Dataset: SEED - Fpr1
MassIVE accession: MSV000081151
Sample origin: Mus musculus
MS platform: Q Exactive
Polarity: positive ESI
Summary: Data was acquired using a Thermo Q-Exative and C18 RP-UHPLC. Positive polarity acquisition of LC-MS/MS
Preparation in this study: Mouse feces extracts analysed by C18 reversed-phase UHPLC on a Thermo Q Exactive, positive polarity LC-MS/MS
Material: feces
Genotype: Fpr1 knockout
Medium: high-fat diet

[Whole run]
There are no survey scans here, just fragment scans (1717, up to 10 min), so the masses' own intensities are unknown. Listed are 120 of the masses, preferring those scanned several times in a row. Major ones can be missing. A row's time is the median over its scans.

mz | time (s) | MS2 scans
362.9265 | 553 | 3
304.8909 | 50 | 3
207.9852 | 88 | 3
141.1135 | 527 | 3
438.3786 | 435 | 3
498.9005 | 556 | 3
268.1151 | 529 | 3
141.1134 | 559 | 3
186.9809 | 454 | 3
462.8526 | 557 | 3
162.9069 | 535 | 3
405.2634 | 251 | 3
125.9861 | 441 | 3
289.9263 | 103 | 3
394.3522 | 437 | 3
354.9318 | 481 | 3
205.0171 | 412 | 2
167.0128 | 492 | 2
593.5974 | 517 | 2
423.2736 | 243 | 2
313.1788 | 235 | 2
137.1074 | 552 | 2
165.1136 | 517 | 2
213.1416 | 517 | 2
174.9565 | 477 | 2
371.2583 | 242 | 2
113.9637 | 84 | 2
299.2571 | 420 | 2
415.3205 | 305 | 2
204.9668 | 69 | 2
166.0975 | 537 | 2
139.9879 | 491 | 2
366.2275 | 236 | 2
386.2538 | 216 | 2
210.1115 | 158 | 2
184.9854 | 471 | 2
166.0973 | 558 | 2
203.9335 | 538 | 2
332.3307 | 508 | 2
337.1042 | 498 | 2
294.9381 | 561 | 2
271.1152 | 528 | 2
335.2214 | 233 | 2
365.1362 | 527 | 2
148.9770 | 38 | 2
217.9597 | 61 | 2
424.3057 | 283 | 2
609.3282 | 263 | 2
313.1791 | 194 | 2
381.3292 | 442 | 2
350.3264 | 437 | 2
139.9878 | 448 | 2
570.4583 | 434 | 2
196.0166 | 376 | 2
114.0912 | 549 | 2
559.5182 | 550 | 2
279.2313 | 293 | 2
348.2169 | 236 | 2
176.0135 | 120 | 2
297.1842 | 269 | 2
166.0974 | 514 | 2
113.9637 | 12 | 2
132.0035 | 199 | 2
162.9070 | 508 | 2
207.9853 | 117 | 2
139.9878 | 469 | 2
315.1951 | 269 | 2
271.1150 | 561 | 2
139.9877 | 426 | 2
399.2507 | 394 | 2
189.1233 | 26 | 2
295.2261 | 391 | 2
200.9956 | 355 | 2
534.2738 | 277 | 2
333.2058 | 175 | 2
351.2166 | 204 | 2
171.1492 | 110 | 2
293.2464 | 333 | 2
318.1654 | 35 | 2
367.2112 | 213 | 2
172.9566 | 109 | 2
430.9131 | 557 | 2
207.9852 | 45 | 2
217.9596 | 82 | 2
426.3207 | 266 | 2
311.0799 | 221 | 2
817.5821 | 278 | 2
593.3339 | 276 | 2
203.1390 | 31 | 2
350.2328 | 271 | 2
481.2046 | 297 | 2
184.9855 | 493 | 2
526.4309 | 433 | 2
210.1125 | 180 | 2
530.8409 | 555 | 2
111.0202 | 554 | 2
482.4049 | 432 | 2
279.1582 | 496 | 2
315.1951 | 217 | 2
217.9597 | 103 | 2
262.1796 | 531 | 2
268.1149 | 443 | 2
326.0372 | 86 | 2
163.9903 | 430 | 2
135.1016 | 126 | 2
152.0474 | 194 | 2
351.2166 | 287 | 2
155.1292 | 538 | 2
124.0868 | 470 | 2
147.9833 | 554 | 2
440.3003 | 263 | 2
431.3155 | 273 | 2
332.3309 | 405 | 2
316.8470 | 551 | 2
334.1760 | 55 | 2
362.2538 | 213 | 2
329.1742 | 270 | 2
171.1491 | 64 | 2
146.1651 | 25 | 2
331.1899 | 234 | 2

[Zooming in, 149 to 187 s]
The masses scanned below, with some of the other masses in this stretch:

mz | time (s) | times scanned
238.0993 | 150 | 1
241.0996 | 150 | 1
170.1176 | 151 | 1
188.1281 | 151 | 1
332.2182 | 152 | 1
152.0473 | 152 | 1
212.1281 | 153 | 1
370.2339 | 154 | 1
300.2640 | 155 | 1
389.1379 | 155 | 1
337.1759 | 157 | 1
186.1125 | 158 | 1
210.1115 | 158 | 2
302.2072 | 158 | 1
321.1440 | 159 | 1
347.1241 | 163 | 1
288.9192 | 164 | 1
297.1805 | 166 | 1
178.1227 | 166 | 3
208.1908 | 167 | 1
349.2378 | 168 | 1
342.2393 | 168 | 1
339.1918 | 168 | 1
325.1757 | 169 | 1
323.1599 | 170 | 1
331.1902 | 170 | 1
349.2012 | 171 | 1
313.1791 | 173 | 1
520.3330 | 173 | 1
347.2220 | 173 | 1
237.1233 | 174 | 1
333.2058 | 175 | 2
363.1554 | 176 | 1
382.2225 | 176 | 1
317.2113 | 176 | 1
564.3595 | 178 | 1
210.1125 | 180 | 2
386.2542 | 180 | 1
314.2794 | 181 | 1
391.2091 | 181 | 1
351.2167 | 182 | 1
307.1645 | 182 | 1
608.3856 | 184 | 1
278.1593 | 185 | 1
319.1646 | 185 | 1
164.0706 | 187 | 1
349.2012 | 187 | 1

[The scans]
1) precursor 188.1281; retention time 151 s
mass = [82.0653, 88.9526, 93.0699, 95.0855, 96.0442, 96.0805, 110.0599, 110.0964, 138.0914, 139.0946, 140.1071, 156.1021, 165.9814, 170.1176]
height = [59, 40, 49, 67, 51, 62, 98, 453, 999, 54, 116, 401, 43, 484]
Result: Likely formula C9H17NO3 ([M+H]+, ion C9H18NO3+). Estimated probability 0.99.
Peak formulas, by exact mass:
  82.0653: C5H8N+
  93.0699: C7H9+
  95.0855: C7H11+ (loss of C2H7NO3)
  96.0442: C5H6NO+
  96.0805: C6H10N+ (loss of C3H8O3)
  110.0599: C6H8NO+
  110.0964: C7H12N+ (loss of C2H6O3)
  138.0914: C8H12NO+
  140.1071: C8H14NO+ (loss of CH4O2)
  156.1021: C8H14NO2+ (loss of CH4O)
  170.1176: C9H16NO2+ (loss of H2O)

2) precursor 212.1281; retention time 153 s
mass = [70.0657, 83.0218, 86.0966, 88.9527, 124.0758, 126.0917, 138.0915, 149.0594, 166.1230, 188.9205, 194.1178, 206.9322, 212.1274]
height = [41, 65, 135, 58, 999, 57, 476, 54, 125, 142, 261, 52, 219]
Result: Ion formula C11H18NO3+; adduct and structure open. Estimated probability 1.00.
Peak formulas, by exact mass:
  70.0657: C4H8N+
  86.0966: C5H12N+
  124.0758: C7H10NO+ (loss of C4H8O2)
  126.0917: C7H12NO+ (loss of C4H6O2)
  138.0915: C8H12NO+ (loss of C3H6O2)
  149.0594: C9H9O2+
  166.1230: C10H16NO+ (loss of CH2O2)
  194.1178: C11H16NO2+ (loss of H2O)
  212.1274: C11H18NO3+ (precursor)

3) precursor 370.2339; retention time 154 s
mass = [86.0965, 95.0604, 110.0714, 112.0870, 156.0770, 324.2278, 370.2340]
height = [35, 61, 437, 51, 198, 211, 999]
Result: Tentative composition C18H32N3O5+. Estimated probability 0.84. Class: Carboxylic acids and derivatives.
Peak formulas, by exact mass:
  86.0965: C5H12N+
  95.0604: C5H7N2+
  110.0714: C5H8N3+
  112.0870: C5H10N3+
  156.0770: C6H10N3O2+
  324.2278: C17H30N3O3+ (loss of CH2O2)
  370.2340: C18H32N3O5+ (precursor)

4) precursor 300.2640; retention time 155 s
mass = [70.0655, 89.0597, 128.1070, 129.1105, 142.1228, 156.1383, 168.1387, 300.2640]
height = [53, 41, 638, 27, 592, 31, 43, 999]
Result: Ion formula C16H34N3O2+; adduct and structure open. Estimated probability 0.92.
Peak formulas, by exact mass:
  70.0655: C4H8N+
  128.1070: C7H14NO+
  142.1228: C8H16NO+
  156.1383: C9H18NO+
  168.1387: C10H18NO+
  300.2640: C16H34N3O2+ (precursor)

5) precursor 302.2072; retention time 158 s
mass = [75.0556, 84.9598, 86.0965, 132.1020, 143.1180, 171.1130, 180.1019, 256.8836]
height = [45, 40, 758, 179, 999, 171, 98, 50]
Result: Likely formula C14H27N3O4 ([M+H]+, ion C14H28N3O4+). Estimated probability 0.98.
Chance of each structure for C14H27N3O4 [M+H]+:
  Gly-Ile-Ile, CCC(C)C(NC(=O)C(NC(=O)CN)C(C)CC)C(=O)O: 0.17
  Gly-Leu-Ile, CCC(C)C(NC(=O)C(CC(C)C)NC(=O)CN)C(=O)O: 0.05
  Gly-Ile-Leu, CCC(C)C(NC(=O)CN)C(=O)NC(CC(C)C)C(=O)O: 0.04
  something else: 0.74
Peak formulas, by exact mass:
  75.0556: C2H7N2O+
  86.0965: C5H12N+
  132.1020: C6H14NO2+
  143.1180: C7H15N2O+
  171.1130: C8H15N2O2+

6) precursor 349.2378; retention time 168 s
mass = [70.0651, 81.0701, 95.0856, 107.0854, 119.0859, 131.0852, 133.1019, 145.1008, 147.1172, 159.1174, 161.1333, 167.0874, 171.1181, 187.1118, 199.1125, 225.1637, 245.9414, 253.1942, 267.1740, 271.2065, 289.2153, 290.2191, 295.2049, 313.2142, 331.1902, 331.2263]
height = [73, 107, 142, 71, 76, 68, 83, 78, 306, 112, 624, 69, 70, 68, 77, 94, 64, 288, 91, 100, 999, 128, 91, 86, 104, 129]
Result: Ion formula C21H33O4+; adduct and structure open. Estimated probability 1.00.
Peak formulas, by exact mass:
  81.0701: C6H9+
  95.0856: C7H11+
  107.0854: C8H11+
  119.0859: C9H11+
  131.0852: C10H11+
  133.1019: C10H13+
  145.1008: C11H13+
  147.1172: C11H15+
  159.1174: C12H15+
  161.1333: C12H17+
  187.1118: C13H15O+
  253.1942: C19H25+
  267.1740: C19H23O+
  271.2065: C19H27O+ (loss of C2H6O3)
  289.2153: C19H29O2+ (loss of C2H4O2)
  295.2049: C21H27O+ (loss of 3 H2O)
  331.2263: C21H31O3+ (loss of H2O)

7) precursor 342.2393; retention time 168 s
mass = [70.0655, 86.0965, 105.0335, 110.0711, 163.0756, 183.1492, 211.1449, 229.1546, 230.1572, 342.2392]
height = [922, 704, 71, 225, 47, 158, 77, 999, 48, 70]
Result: [M+H]+, C17H31N3O4, O=C(O)C(NC(=O)C1CCCN1C(=O)C(N)C(C)CC)C(C)CC, diprotin A [level 2] Isomers are not excluded. (Carboxylic acids and derivatives).
Peak formulas, by exact mass:
  70.0655: C4H8N+
  86.0965: C5H12N+
  183.1492: C10H19N2O+
  211.1449: C11H19N2O2+
  229.1546: C11H21N2O3+
  342.2392: C17H32N3O4+ (precursor)

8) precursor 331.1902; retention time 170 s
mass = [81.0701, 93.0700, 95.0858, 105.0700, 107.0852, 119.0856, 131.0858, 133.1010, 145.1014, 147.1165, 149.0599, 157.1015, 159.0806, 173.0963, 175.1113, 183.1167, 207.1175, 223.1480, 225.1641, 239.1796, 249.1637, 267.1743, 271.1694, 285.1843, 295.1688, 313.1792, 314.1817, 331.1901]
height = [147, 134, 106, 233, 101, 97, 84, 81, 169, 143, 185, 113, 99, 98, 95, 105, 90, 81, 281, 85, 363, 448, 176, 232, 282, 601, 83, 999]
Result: Ion formula C20H27O4+; adduct and structure open. Estimated probability 0.98.
Peak formulas, by exact mass:
  81.0701: C6H9+
  93.0700: C7H9+
  95.0858: C7H11+
  105.0700: C8H9+
  107.0852: C8H11+
  119.0856: C9H11+
  131.0858: C10H11+
  133.1010: C10H13+
  145.1014: C11H13+
  147.1165: C11H15+
  149.0599: C9H9O2+
  157.1015: C12H13+
  159.0806: C11H11O+
  173.0963: C12H13O+
  175.1113: C12H15O+
  183.1167: C14H15+
  223.1480: C17H19+
  225.1641: C17H21+
  239.1796: C18H23+ (loss of C2H4O4)
  249.1637: C19H21+
  267.1743: C19H23O+ (loss of CH2O2 + H2O)
  271.1694: C18H23O2+ (loss of C2H4O2)
  285.1843: C19H25O2+ (loss of CH2O2)
  295.1688: C20H23O2+ (loss of 2 H2O)
  313.1792: C20H25O3+ (loss of H2O)
  331.1901: C20H27O4+ (precursor)

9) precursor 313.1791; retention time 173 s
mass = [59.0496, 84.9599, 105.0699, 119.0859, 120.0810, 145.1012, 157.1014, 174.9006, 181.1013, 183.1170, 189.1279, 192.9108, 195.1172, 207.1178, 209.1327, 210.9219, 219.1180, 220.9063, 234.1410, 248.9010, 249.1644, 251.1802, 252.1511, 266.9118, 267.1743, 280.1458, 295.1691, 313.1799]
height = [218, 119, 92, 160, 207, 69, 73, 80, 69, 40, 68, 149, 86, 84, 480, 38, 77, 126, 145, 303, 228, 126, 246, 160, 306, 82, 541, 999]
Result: Formula only (level 4): ion C20H25O3+; adduct uncertain.
Peak formulas, by exact mass:
  59.0496: C3H7O+
  105.0699: C8H9+
  119.0859: C9H11+
  145.1012: C11H13+
  157.1014: C12H13+
  181.1013: C14H13+
  183.1170: C14H15+
  189.1279: C13H17O+
  195.1172: C15H15+
  207.1178: C16H15+
  209.1327: C16H17+
  234.1410: C18H18+•
  249.1644: C19H21+ (loss of CH2O2 + H2O)
  251.1802: C19H23+ (loss of CH2O3)
  252.1511: C18H20O+•
  267.1743: C19H23O+ (loss of CH2O2)
  280.1458: C19H20O2+•
  295.1691: C20H23O2+ (loss of H2O)
  313.1799: C20H25O3+ (precursor)

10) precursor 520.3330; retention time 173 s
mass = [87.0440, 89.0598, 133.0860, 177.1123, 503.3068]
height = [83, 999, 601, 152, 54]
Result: [M+NH4]+, C22H46O12, OCCOCCOCCOCCOCCOCCOCCOCCOCCOCCOCCO, undecaethylene glycol [level 2].
Peak formulas, by exact mass:
  87.0440: C4H7O2+
  89.0598: C4H9O2+ from *CCOCCO
  133.0860: C6H13O3+ from *CCOCCOCCO
  177.1123: C8H17O4+ from *CCOCCOCCOCCO
  503.3068: C22H47O12+ (loss of NH3)

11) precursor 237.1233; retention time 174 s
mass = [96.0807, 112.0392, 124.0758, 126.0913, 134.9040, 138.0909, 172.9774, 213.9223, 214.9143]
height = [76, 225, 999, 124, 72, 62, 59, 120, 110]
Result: Ion formula C12H17N2O3+; adduct and structure open. Estimated probability 0.99.
Peak formulas, by exact mass:
  96.0807: C6H10N+
  112.0392: C5H6NO2+
  124.0758: C7H10NO+
  126.0913: C7H12NO+
  138.0909: C8H12NO+ (loss of C4H5NO2)

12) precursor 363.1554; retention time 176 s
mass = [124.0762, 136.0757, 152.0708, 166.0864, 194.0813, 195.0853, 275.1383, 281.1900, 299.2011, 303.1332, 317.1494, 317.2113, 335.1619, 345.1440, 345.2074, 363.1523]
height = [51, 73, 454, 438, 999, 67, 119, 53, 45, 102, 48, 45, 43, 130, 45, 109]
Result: Likely formula C18H22N2O6 ([M+H]+, ion C18H23N2O6+). Estimated probability 0.94.
Peak formulas, by exact mass:
  124.0762: C7H10NO+
  136.0757: C8H10NO+
  152.0708: C8H10NO2+
  166.0864: C9H12NO2+
  194.0813: C10H12NO3+
  275.1383: C15H19N2O3+ (loss of C3H4O3)
  303.1332: C16H19N2O4+ (loss of C2H4O2)
  317.1494: C17H21N2O4+ (loss of CH2O2)
  345.1440: C18H21N2O5+ (loss of H2O)
  363.1523: C18H23N2O6+ (precursor)

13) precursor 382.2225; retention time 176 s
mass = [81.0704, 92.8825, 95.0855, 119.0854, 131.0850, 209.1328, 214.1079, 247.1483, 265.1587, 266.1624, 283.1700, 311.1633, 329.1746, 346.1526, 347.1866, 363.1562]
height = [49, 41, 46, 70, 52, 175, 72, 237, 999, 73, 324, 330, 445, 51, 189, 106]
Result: Likely formula C20H28O6 ([M+NH4]+, ion C20H32NO6+). Estimated probability 0.96. Class: Prenol lipids.
Peak formulas, by exact mass:
  81.0704: C6H9+
  95.0855: C7H11+
  119.0854: C9H11+
  131.0850: C10H11+
  209.1328: C16H17+
  214.1079: C10H16NO4+
  247.1483: C19H19+
  265.1587: C19H21O+
  283.1700: C19H23O2+
  311.1633: C20H23O3+
  329.1746: C20H25O4+ (loss of 2 H2O + NH3)
  347.1866: C20H27O5+ (loss of H2O + NH3)

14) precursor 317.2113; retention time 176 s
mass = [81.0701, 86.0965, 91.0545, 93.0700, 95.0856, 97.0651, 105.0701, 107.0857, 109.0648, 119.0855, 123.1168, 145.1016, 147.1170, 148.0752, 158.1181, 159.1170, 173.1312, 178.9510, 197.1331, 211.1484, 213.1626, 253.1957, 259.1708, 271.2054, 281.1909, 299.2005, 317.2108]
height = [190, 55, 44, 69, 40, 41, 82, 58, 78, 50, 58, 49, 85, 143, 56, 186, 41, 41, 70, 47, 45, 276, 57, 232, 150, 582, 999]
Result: Likely formula C20H28O3 ([M+H]+, ion C20H29O3+). Estimated probability 0.82.
Chance of each structure for C20H28O3 [M+H]+:
  CC12CCC3C(CC=C4CC(C(=O)O)CCC43C)C1CCC2=O: 0.06
  CC12CCC3C(CCC4CC(=O)C(C=O)CC43C)C1CCC2=O: 0.05
  CC12CCC3C(CC=C4CC(O)CCC43C)C1CC(C=O)C2=O: 0.04
  something else: 0.85
Peak formulas, by exact mass:
  81.0701: C6H9+
  91.0545: C7H7+
  93.0700: C7H9+
  95.0856: C7H11+
  97.0651: C6H9O+
  105.0701: C8H9+
  107.0857: C8H11+
  109.0648: C7H9O+
  119.0855: C9H11+
  123.1168: C9H15+
  145.1016: C11H13+
  147.1170: C11H15+
  159.1170: C12H15+
  197.1331: C15H17+
  211.1484: C16H19+
  253.1957: C19H25+ (loss of CH2O2 + H2O)
  271.2054: C19H27O+ (loss of CH2O2)
  281.1909: C20H25O+ (loss of 2 H2O)
  299.2005: C20H27O2+ (loss of H2O)
  317.2108: C20H29O3+ (precursor)

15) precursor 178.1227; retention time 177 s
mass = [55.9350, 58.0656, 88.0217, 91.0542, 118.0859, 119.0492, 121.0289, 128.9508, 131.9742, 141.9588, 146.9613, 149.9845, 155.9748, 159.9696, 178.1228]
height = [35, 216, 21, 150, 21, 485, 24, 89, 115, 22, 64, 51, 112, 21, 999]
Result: Ion formula C11H16NO+; adduct and structure open. Estimated probability 0.99.
Peak formulas, by exact mass:
  58.0656: C3H8N+
  91.0542: C7H7+ (loss of C4H9NO)
  119.0492: C8H7O+ (loss of C3H9N)
  178.1228: C11H16NO+ (precursor)

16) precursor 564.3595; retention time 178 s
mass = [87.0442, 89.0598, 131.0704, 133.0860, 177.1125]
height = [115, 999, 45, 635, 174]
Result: dodecaethylene glycol, C24H50O13, [M+NH4]+, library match (level 2). SMILES OCCOCCOCCOCCOCCOCCOCCOCCOCCOCCOCCOCCO Isomers are not excluded.
Peak formulas, by exact mass:
  87.0442: C4H7O2+
  89.0598: C4H9O2+ from *CCOCCO
  131.0704: C6H11O3+
  133.0860: C6H13O3+ from *CCOCCOCCO
  177.1125: C8H17O4+ from *CCOCCOCCOCCO

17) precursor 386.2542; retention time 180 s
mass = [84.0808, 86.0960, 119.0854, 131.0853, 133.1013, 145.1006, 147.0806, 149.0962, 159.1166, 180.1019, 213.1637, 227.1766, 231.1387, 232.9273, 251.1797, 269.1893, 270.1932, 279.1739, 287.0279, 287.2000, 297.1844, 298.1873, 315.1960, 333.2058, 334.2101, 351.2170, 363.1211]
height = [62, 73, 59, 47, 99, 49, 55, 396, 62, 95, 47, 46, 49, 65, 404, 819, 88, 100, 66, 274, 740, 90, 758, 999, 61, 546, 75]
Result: Likely formula C20H32O6 ([M+NH4]+, ion C20H36NO6+). Estimated probability 0.99.
Peak formulas, by exact mass:
  119.0854: C9H11+
  131.0853: C10H11+
  133.1013: C10H13+
  145.1006: C11H13+
  147.0806: C10H11O+
  149.0962: C10H13O+
  159.1166: C12H15+
  180.1019: C10H14NO2+
  251.1797: C19H23+
  269.1893: C19H25O+
  287.2000: C19H27O2+
  297.1844: C20H25O2+
  315.1960: C20H27O3+
  333.2058: C20H29O4+ (loss of 2 H2O + NH3)
  351.2170: C20H31O5+ (loss of H2O + NH3)

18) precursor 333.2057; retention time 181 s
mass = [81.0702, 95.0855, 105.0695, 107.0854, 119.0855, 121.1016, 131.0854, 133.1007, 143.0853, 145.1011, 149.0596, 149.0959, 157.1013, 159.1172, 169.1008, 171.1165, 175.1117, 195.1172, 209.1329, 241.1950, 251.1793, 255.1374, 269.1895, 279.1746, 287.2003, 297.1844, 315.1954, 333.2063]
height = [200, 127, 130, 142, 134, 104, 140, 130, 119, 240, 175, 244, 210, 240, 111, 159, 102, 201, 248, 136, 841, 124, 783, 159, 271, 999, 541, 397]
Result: Ion formula C20H29O4+; adduct and structure open. Estimated probability 1.00.
Peak formulas, by exact mass:
  81.0702: C6H9+
  95.0855: C7H11+
  105.0695: C8H9+
  107.0854: C8H11+
  119.0855: C9H11+
  121.1016: C9H13+
  131.0854: C10H11+
  133.1007: C10H13+
  143.0853: C11H11+
  145.1011: C11H13+
  149.0596: C9H9O2+
  149.0959: C10H13O+
  157.1013: C12H13+
  159.1172: C12H15+
  169.1008: C13H13+
  171.1165: C13H15+
  175.1117: C12H15O+
  241.1950: C18H25+ (loss of C2H4O4)
  251.1793: C19H23+
  255.1374: C17H19O2+
  269.1895: C19H25O+ (loss of CH2O2 + H2O)
  279.1746: C20H23O+ (loss of 3 H2O)
  287.2003: C19H27O2+ (loss of CH2O2)
  297.1844: C20H25O2+ (loss of 2 H2O)
  315.1954: C20H27O3+ (loss of H2O)
  333.2063: C20H29O4+ (precursor)

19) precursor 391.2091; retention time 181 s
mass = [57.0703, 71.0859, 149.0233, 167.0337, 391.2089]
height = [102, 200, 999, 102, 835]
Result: Appears at about the same time as scan 17, and the two masses fit one molecule, C20H32O6, as [M+NH4]+ there and [M+Na]+ here. The ion is then C20H32NaO6+.
Peak formulas, by exact mass:
  57.0703: C4H9+
  71.0859: C5H11+
  149.0233: C8H5O3+
  167.0337: C8H7O4+
  391.2089: C20H32NaO6+ (precursor)

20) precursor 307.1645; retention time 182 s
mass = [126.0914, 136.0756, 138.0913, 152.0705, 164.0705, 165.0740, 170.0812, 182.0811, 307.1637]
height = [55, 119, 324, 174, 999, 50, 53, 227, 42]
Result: Ion formula C16H23N2O4+; adduct and structure open. Estimated probability 0.99.
Peak formulas, by exact mass:
  126.0914: C7H12NO+
  136.0756: C8H10NO+
  138.0913: C8H12NO+
  152.0705: C8H10NO2+
  164.0705: C9H10NO2+
  170.0812: C8H12NO3+
  182.0811: C9H12NO3+
  307.1637: C16H23N2O4+ (precursor)

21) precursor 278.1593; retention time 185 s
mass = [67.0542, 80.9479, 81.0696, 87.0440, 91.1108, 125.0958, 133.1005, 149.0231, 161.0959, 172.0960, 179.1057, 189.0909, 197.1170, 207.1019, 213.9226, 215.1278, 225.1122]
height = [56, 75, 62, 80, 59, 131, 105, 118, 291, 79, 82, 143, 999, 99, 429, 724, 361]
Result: Likely formula C12H20O6 ([M+NH4]+, ion C12H24NO6+). Estimated probability 0.94.
Peak formulas, by exact mass:
  67.0542: C5H7+
  81.0696: C6H9+
  87.0440: C4H7O2+
  125.0958: C8H13O+
  133.1005: C10H13+
  149.0231: C8H5O3+
  161.0959: C11H13O+
  172.0960: C8H14NO3+
  189.0909: C12H13O2+
  197.1170: C11H17O3+
  207.1019: C12H15O3+
  215.1278: C11H19O4+ (loss of CH5NO2)
  225.1122: C12H17O4+ (loss of 2 H2O + NH3)

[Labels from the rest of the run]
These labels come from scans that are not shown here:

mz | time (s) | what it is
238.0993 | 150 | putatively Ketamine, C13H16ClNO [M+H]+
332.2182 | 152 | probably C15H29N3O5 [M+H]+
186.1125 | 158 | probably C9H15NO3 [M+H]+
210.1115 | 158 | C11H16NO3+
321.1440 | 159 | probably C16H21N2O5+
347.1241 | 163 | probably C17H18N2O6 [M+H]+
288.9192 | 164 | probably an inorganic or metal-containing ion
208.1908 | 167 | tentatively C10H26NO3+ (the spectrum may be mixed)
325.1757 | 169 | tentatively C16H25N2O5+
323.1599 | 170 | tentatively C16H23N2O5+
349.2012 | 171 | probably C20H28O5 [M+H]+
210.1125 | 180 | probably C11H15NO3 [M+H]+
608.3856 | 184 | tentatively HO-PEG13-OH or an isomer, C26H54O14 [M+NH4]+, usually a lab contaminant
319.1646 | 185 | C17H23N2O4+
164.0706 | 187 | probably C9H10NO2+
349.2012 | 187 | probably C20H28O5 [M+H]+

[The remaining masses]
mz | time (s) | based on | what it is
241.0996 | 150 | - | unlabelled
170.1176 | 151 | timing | probably [M+H-H2O]+ of the molecule that gives 188.1281 (C9H17NO3)
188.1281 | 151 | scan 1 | probably C9H17NO3 [M+H]+
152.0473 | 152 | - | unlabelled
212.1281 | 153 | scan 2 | C11H18NO3+
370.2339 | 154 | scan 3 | tentatively C18H32N3O5+
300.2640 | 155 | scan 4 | C16H34N3O2+
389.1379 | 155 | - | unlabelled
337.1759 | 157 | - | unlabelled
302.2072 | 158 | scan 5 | probably C14H27N3O4 [M+H]+
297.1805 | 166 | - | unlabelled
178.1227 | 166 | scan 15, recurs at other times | C11H16NO+ (perhaps background, or a peak's tail)
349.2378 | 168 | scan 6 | C21H33O4+
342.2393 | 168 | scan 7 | putatively diprotin A or an isomer, C17H31N3O4 [M+H]+
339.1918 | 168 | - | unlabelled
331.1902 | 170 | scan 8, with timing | probably [M+H-H2O]+ of the molecule that gives 349.2012 (C20H28O5)
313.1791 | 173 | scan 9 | C20H25O3+
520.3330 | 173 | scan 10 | putatively undecaethylene glycol, C22H46O12 [M+NH4]+, usually a lab contaminant
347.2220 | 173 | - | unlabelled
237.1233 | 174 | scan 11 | C12H17N2O3+
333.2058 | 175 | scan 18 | C20H29O4+
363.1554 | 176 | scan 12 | probably C18H22N2O6 [M+H]+
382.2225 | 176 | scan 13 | probably C20H28O6 [M+NH4]+
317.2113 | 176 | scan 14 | probably C20H28O3 [M+H]+
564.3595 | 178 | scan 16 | putatively dodecaethylene glycol, C24H50O13 [M+NH4]+, usually a lab contaminant
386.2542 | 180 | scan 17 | probably C20H32O6 [M+NH4]+
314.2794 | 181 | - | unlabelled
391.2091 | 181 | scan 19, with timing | probably [M+Na]+ of the molecule that gives 386.2542 (C20H32O6)
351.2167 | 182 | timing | probably [M+H-H2O]+ of the molecule that gives 386.2542 (C20H32O6)
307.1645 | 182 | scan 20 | C16H23N2O4+
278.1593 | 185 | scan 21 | probably C12H20O6 [M+NH4]+

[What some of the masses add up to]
- At 151 s, 2 masses probably come from one molecule, C9H17NO3: 188.1281 [M+H]+ and 170.1176 [M+H-H2O]+.
- At 171 s, 2 masses probably come from one molecule, C20H28O5: 349.2012 [M+H]+ and 331.1902 [M+H-H2O]+.
- At 180 s, 3 masses probably come from one molecule, C20H32O6: 386.2542 [M+NH4]+, 391.2091 [M+Na]+ and 351.2167 [M+H-H2O]+.